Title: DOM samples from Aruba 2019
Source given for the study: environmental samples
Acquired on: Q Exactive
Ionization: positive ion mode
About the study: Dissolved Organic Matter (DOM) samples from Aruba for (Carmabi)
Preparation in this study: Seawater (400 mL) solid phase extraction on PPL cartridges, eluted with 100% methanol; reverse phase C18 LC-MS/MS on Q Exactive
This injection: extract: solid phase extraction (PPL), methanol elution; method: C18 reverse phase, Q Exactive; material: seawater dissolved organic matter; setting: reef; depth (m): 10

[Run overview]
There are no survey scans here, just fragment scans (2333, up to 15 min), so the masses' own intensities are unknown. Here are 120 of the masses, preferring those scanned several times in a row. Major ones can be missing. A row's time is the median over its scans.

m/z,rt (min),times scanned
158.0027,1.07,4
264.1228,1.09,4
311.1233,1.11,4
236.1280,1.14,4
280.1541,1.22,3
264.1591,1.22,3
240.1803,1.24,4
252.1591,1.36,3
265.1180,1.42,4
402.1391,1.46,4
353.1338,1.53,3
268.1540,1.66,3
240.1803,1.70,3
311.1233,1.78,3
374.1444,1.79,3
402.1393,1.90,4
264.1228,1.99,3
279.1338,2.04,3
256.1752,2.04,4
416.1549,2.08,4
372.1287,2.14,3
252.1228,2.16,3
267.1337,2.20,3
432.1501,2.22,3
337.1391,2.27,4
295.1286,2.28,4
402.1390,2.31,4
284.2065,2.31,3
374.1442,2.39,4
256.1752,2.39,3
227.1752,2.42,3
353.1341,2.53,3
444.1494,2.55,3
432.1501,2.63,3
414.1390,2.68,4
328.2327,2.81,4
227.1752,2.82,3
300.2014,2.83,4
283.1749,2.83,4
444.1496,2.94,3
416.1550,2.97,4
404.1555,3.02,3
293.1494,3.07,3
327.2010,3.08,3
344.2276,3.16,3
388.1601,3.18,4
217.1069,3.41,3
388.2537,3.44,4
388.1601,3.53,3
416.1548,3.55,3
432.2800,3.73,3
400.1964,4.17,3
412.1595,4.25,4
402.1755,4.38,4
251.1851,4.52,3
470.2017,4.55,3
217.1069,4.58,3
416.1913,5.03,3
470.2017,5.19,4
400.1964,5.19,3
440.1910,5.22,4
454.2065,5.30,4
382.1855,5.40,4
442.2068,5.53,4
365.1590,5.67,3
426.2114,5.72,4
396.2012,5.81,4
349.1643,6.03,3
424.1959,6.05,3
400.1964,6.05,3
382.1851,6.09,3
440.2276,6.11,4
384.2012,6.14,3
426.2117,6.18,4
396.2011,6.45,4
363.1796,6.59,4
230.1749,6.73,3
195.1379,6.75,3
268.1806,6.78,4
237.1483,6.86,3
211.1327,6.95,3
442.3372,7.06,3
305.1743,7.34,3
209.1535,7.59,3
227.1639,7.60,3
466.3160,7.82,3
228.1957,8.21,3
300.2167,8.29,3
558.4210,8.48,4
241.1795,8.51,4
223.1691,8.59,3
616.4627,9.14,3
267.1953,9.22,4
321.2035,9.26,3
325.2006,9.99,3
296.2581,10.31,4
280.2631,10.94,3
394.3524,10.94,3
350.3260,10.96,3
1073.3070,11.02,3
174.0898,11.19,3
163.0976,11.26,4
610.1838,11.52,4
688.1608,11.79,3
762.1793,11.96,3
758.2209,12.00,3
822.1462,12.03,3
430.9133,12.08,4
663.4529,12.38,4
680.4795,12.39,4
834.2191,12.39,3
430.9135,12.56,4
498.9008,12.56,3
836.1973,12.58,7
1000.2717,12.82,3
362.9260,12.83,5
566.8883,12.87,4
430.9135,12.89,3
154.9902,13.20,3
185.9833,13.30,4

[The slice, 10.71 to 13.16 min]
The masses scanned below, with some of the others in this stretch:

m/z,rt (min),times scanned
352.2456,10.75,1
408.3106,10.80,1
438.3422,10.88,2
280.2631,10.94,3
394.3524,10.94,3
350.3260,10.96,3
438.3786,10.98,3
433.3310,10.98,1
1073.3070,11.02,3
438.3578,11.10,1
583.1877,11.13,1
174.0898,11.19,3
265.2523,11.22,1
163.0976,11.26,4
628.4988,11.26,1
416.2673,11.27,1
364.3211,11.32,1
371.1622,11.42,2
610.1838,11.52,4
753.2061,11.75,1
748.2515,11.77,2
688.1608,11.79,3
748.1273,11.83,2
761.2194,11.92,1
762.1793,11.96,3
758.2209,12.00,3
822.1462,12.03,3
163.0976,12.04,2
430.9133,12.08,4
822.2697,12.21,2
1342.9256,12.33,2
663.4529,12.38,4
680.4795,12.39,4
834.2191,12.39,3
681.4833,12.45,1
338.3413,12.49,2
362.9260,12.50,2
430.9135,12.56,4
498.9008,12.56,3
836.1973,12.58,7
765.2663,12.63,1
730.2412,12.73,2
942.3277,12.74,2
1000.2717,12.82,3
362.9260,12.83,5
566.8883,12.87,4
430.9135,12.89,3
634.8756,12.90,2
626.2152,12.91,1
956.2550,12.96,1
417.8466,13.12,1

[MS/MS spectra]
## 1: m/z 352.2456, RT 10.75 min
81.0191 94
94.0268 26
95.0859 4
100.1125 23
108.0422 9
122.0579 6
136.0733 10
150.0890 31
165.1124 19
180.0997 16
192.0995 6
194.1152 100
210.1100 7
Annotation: Likely formula C18H35NO4 ([M+Na]+, ion C18H35NNaO4+). (p = 0.77).
Peaks:
94.0268 C3H5NNaO+
95.0859 C7H11+
100.1125 C6H14N+
108.0422 C4H7NNaO+
122.0579 C5H9NNaO+
136.0733 C6H11NNaO+
150.0890 C7H13NNaO+
165.1124 C7H17O4+ (C11H18NNa lost)
180.0997 C8H15NNaO2+ (C10H20O2 lost)
192.0995 C9H15NNaO2+ (C9H20O2 lost)
194.1152 C9H17NNaO2+ (C9H18O2 lost)
210.1100 C9H17NNaO3+ (C9H18O lost)
Structure candidates for C18H35NO4 [M+Na]+, most likely first:
CCCCCCCCC1OOC(CCCCCCCC(N)=O)O1 (in silico) 0.19
other 0.81

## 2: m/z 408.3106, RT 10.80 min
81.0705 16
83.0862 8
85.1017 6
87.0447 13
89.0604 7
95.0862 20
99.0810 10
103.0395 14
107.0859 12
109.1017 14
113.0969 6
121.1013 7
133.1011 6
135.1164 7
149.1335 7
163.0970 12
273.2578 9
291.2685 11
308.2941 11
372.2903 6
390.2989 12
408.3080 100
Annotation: Losses from the precursor: 2 H2O to 372.2903. By mass alone: 163.0970 C7H15O4+, 133.1011 C10H13+, 121.1013 C9H13+, 109.1017 C8H13+, 107.0859 C8H11+, 103.0395 C4H7O3+, 99.0810 C6H11O+, 87.0447 C4H7O2+, 85.1017 C6H13+, 81.0705 C6H9+.

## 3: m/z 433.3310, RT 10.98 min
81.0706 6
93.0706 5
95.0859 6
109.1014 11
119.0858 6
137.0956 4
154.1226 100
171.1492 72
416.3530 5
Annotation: Tentative composition C27H45O4+. The call may need more than this one scan. Some main peaks are unassigned, so the spectrum may be mixed.

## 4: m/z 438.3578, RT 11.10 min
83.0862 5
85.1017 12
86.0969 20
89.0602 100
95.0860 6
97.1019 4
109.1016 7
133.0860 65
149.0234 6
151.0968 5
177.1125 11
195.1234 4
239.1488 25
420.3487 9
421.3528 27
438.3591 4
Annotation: Tentative composition C26H48NO4+. (p = 0.67).
Peaks:
83.0862 C6H11+
85.1017 C6H13+
95.0860 C7H11+
97.1019 C7H13+
109.1016 C8H13+
149.0234 C8H5O3+
151.0968 C6H15O4+
420.3487 C26H46NO3+ (H2O lost)
438.3591 C26H48NO4+ (precursor)

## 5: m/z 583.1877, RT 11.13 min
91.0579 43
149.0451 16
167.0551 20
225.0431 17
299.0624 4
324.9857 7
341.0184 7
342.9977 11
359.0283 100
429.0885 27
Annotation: Reads as siloxane background ion. (p = 0.95)

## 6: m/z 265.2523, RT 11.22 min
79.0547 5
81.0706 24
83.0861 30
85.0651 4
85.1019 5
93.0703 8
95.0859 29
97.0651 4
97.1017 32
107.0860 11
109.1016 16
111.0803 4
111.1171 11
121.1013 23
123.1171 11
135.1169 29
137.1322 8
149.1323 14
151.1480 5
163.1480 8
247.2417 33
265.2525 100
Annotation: The ion is C18H33O+. (p = 1.00). Likely class: Fatty Acyls.
Peaks:
79.0547 C6H7+ (C12H26O lost)
81.0706 C6H9+ (C12H24O lost)
83.0861 C6H11+ (C12H22O lost)
85.0651 C5H9O+ (C13H24 lost)
85.1019 C6H13+ (C12H20O lost)
93.0703 C7H9+ (C11H24O lost)
95.0859 C7H11+ (C11H22O lost)
97.0651 C6H9O+ (C12H24 lost)
97.1017 C7H13+ (C11H20O lost)
107.0860 C8H11+ (C10H22O lost)
109.1016 C8H13+ (C10H20O lost)
111.0803 C7H11O+ (C11H22 lost)
111.1171 C8H15+ (C10H18O lost)
121.1013 C9H13+ (C9H20O lost)
123.1171 C9H15+ (C9H18O lost)
135.1169 C10H15+ (C8H18O lost)
137.1322 C10H17+ (C8H16O lost)
149.1323 C11H17+ (C7H16O lost)
151.1480 C11H19+ (C7H14O lost)
163.1480 C12H19+ (C6H14O lost)
247.2417 C18H31+ (H2O lost)
265.2525 C18H33O+ (precursor)

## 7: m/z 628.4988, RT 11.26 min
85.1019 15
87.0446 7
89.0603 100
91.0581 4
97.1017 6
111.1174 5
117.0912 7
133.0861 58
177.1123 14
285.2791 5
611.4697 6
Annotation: [M+NH4]+ of C32H66O10; a weak lead is CCCCCCCCCCCCCCOCCOCCOCCOCCOCCOCCOCCOCCOCCO or something close to it. (p = 0.69). Likely class: Organooxygen compounds.
Peaks:
85.1019 C6H13+
87.0446 C4H7O2+
89.0603 C4H9O2+
97.1017 C7H13+
111.1174 C8H15+
117.0912 C6H13O2+
133.0861 C6H13O3+
177.1123 C8H17O4+
285.2791 C18H37O2+

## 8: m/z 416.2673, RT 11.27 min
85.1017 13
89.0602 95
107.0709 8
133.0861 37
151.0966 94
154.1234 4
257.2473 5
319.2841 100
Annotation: [M+NH4]+ of C18H38O7S; a weak lead is 2-[2-(2-dodecoxyethoxy)ethoxy]ethyl hydrogen sulfate, CCCCCCCCCCCCOCCOCCOCCOS(=O)(=O)O or something close to it. (p = 0.70). Likely class: Organic sulfuric acids and derivatives.
Peaks:
85.1017 C6H13+
89.0602 C4H9O2+
107.0709 C4H11O3+
133.0861 C6H13O3+
151.0966 C6H15O4+
154.1234 C9H16NO+
257.2473 C16H33O2+
319.2841 C18H39O4+ (H3NO3S lost)

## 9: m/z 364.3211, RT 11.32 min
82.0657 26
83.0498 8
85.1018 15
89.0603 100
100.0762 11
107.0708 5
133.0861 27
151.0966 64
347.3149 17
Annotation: By mass alone: 151.0966 C6H15O4+, 133.0861 C6H13O3+, 107.0708 C4H11O3+, 100.0762 C5H10NO+, 89.0603 C4H9O2+, 85.1018 C6H13+, 83.0498 C5H7O+, 82.0657 C5H8N+. Often a marker: 133.0861 (polyethylene glycol unit), 89.0603 (polyethylene glycol unit); isomers are possible.

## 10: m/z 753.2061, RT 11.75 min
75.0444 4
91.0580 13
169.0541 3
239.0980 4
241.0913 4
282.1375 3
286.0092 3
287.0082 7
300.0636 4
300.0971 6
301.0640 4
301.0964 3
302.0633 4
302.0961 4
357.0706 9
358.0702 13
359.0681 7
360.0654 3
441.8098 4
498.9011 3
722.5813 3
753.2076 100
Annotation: By mass alone: 75.0444 C3H7O2+.

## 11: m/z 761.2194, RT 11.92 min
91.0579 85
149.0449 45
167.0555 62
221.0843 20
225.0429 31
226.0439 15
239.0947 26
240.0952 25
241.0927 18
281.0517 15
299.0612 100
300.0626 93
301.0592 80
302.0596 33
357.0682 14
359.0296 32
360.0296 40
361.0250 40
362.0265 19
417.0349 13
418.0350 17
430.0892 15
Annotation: By mass alone: 149.0449 C5H9O5+.

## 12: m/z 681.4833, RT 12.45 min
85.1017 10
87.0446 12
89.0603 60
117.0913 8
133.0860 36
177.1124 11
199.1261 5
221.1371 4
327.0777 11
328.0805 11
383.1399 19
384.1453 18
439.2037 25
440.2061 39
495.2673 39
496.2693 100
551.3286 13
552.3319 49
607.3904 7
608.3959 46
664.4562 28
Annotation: The ion is C42H67NO4P+. The selected precursor is its M+1 isotope peak.

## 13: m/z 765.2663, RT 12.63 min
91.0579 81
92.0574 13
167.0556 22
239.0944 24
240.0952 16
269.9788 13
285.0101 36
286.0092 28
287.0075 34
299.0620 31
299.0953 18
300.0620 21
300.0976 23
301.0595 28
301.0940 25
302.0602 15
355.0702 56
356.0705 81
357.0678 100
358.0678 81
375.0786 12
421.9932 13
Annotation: Unknown.

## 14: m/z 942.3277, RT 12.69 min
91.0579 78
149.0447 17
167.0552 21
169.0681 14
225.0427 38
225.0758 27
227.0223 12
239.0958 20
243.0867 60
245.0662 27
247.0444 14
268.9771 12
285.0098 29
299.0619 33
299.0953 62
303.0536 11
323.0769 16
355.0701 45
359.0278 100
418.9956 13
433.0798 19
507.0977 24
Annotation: Reads as siloxane background ion. (p = 0.95)

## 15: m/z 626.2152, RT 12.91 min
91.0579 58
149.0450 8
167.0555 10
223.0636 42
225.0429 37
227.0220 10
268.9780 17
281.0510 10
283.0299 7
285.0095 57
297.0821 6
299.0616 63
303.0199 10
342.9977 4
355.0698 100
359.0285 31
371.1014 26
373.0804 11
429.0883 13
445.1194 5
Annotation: Reads as siloxane background ion. (p = 0.95)

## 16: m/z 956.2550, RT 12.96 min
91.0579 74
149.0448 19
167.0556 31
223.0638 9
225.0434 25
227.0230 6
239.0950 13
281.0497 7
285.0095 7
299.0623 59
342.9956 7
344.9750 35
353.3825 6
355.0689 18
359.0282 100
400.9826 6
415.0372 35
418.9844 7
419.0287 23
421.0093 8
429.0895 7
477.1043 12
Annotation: Reads as siloxane background ion. (p = 0.95)

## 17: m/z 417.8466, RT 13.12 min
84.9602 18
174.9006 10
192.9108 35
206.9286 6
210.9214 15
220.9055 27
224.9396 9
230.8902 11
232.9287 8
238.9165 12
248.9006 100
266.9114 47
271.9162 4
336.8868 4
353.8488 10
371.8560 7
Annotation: Reads as inorganic or metal-containing ion. (p = 0.80)

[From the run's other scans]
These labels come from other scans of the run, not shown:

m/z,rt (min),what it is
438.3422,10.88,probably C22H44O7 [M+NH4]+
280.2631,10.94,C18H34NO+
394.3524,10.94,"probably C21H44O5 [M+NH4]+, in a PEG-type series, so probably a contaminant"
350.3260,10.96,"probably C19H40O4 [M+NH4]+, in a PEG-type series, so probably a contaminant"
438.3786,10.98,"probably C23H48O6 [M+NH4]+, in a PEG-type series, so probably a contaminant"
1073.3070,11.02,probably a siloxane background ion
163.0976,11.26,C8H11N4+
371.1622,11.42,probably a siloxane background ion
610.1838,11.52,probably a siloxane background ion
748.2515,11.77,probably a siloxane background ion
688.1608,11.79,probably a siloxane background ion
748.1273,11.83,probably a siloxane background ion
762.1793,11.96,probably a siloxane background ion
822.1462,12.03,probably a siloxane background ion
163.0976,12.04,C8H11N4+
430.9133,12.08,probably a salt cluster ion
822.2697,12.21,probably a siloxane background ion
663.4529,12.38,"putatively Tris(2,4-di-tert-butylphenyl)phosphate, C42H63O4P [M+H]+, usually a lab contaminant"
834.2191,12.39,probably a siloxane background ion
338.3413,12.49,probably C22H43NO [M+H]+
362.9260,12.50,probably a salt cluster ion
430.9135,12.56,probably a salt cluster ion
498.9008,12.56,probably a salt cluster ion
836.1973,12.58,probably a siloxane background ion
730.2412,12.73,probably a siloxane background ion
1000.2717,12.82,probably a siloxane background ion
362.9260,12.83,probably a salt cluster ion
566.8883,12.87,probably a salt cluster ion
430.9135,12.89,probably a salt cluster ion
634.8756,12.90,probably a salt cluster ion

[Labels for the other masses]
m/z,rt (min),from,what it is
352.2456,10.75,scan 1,probably C18H35NO4 [M+Na]+
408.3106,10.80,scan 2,unknown
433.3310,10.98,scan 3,tentatively C27H45O4+ (the spectrum may be mixed)
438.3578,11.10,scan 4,tentatively C26H48NO4+
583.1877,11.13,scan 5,probably a siloxane background ion
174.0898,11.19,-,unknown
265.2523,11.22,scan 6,C18H33O+
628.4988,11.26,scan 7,"tentatively CCCCCCCCCCCCCCOCCOCCOCCOCCOCCOCCOCCOCCOCCO or an isomer, C32H66O10 [M+NH4]+, usually a lab contaminant"
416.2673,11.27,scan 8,"tentatively 2-[2-(2-dodecoxyethoxy)ethoxy]ethyl hydrogen sulfate or an isomer, C18H38O7S [M+NH4]+, usually a lab contaminant"
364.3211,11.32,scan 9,unknown
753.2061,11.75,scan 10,unknown
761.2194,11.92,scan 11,unknown
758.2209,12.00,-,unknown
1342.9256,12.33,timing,"probably [2M+NH4]+ of the molecule that gives 663.4529 (putatively Tris(2,4-di-tert-butylphenyl)phosphate), usually a lab contaminant"
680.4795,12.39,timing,"probably [M+NH4]+ of the molecule that gives 663.4529 (putatively Tris(2,4-di-tert-butylphenyl)phosphate), usually a lab contaminant"
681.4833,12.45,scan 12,perhaps an isotope peak of C42H67NO4P+
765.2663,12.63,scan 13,unknown
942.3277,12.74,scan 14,probably a siloxane background ion
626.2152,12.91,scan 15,probably a siloxane background ion
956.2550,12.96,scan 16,probably a siloxane background ion
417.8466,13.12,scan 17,probably an inorganic or metal-containing ion

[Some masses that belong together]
- At 12.38 min, 3 masses probably come from one molecule, putatively Tris(2,4-di-tert-butylphenyl)phosphate (C42H63O4P), usually a lab contaminant: 663.4529 [M+H]+, 680.4795 [M+NH4]+ and 1342.9256 [2M+NH4]+.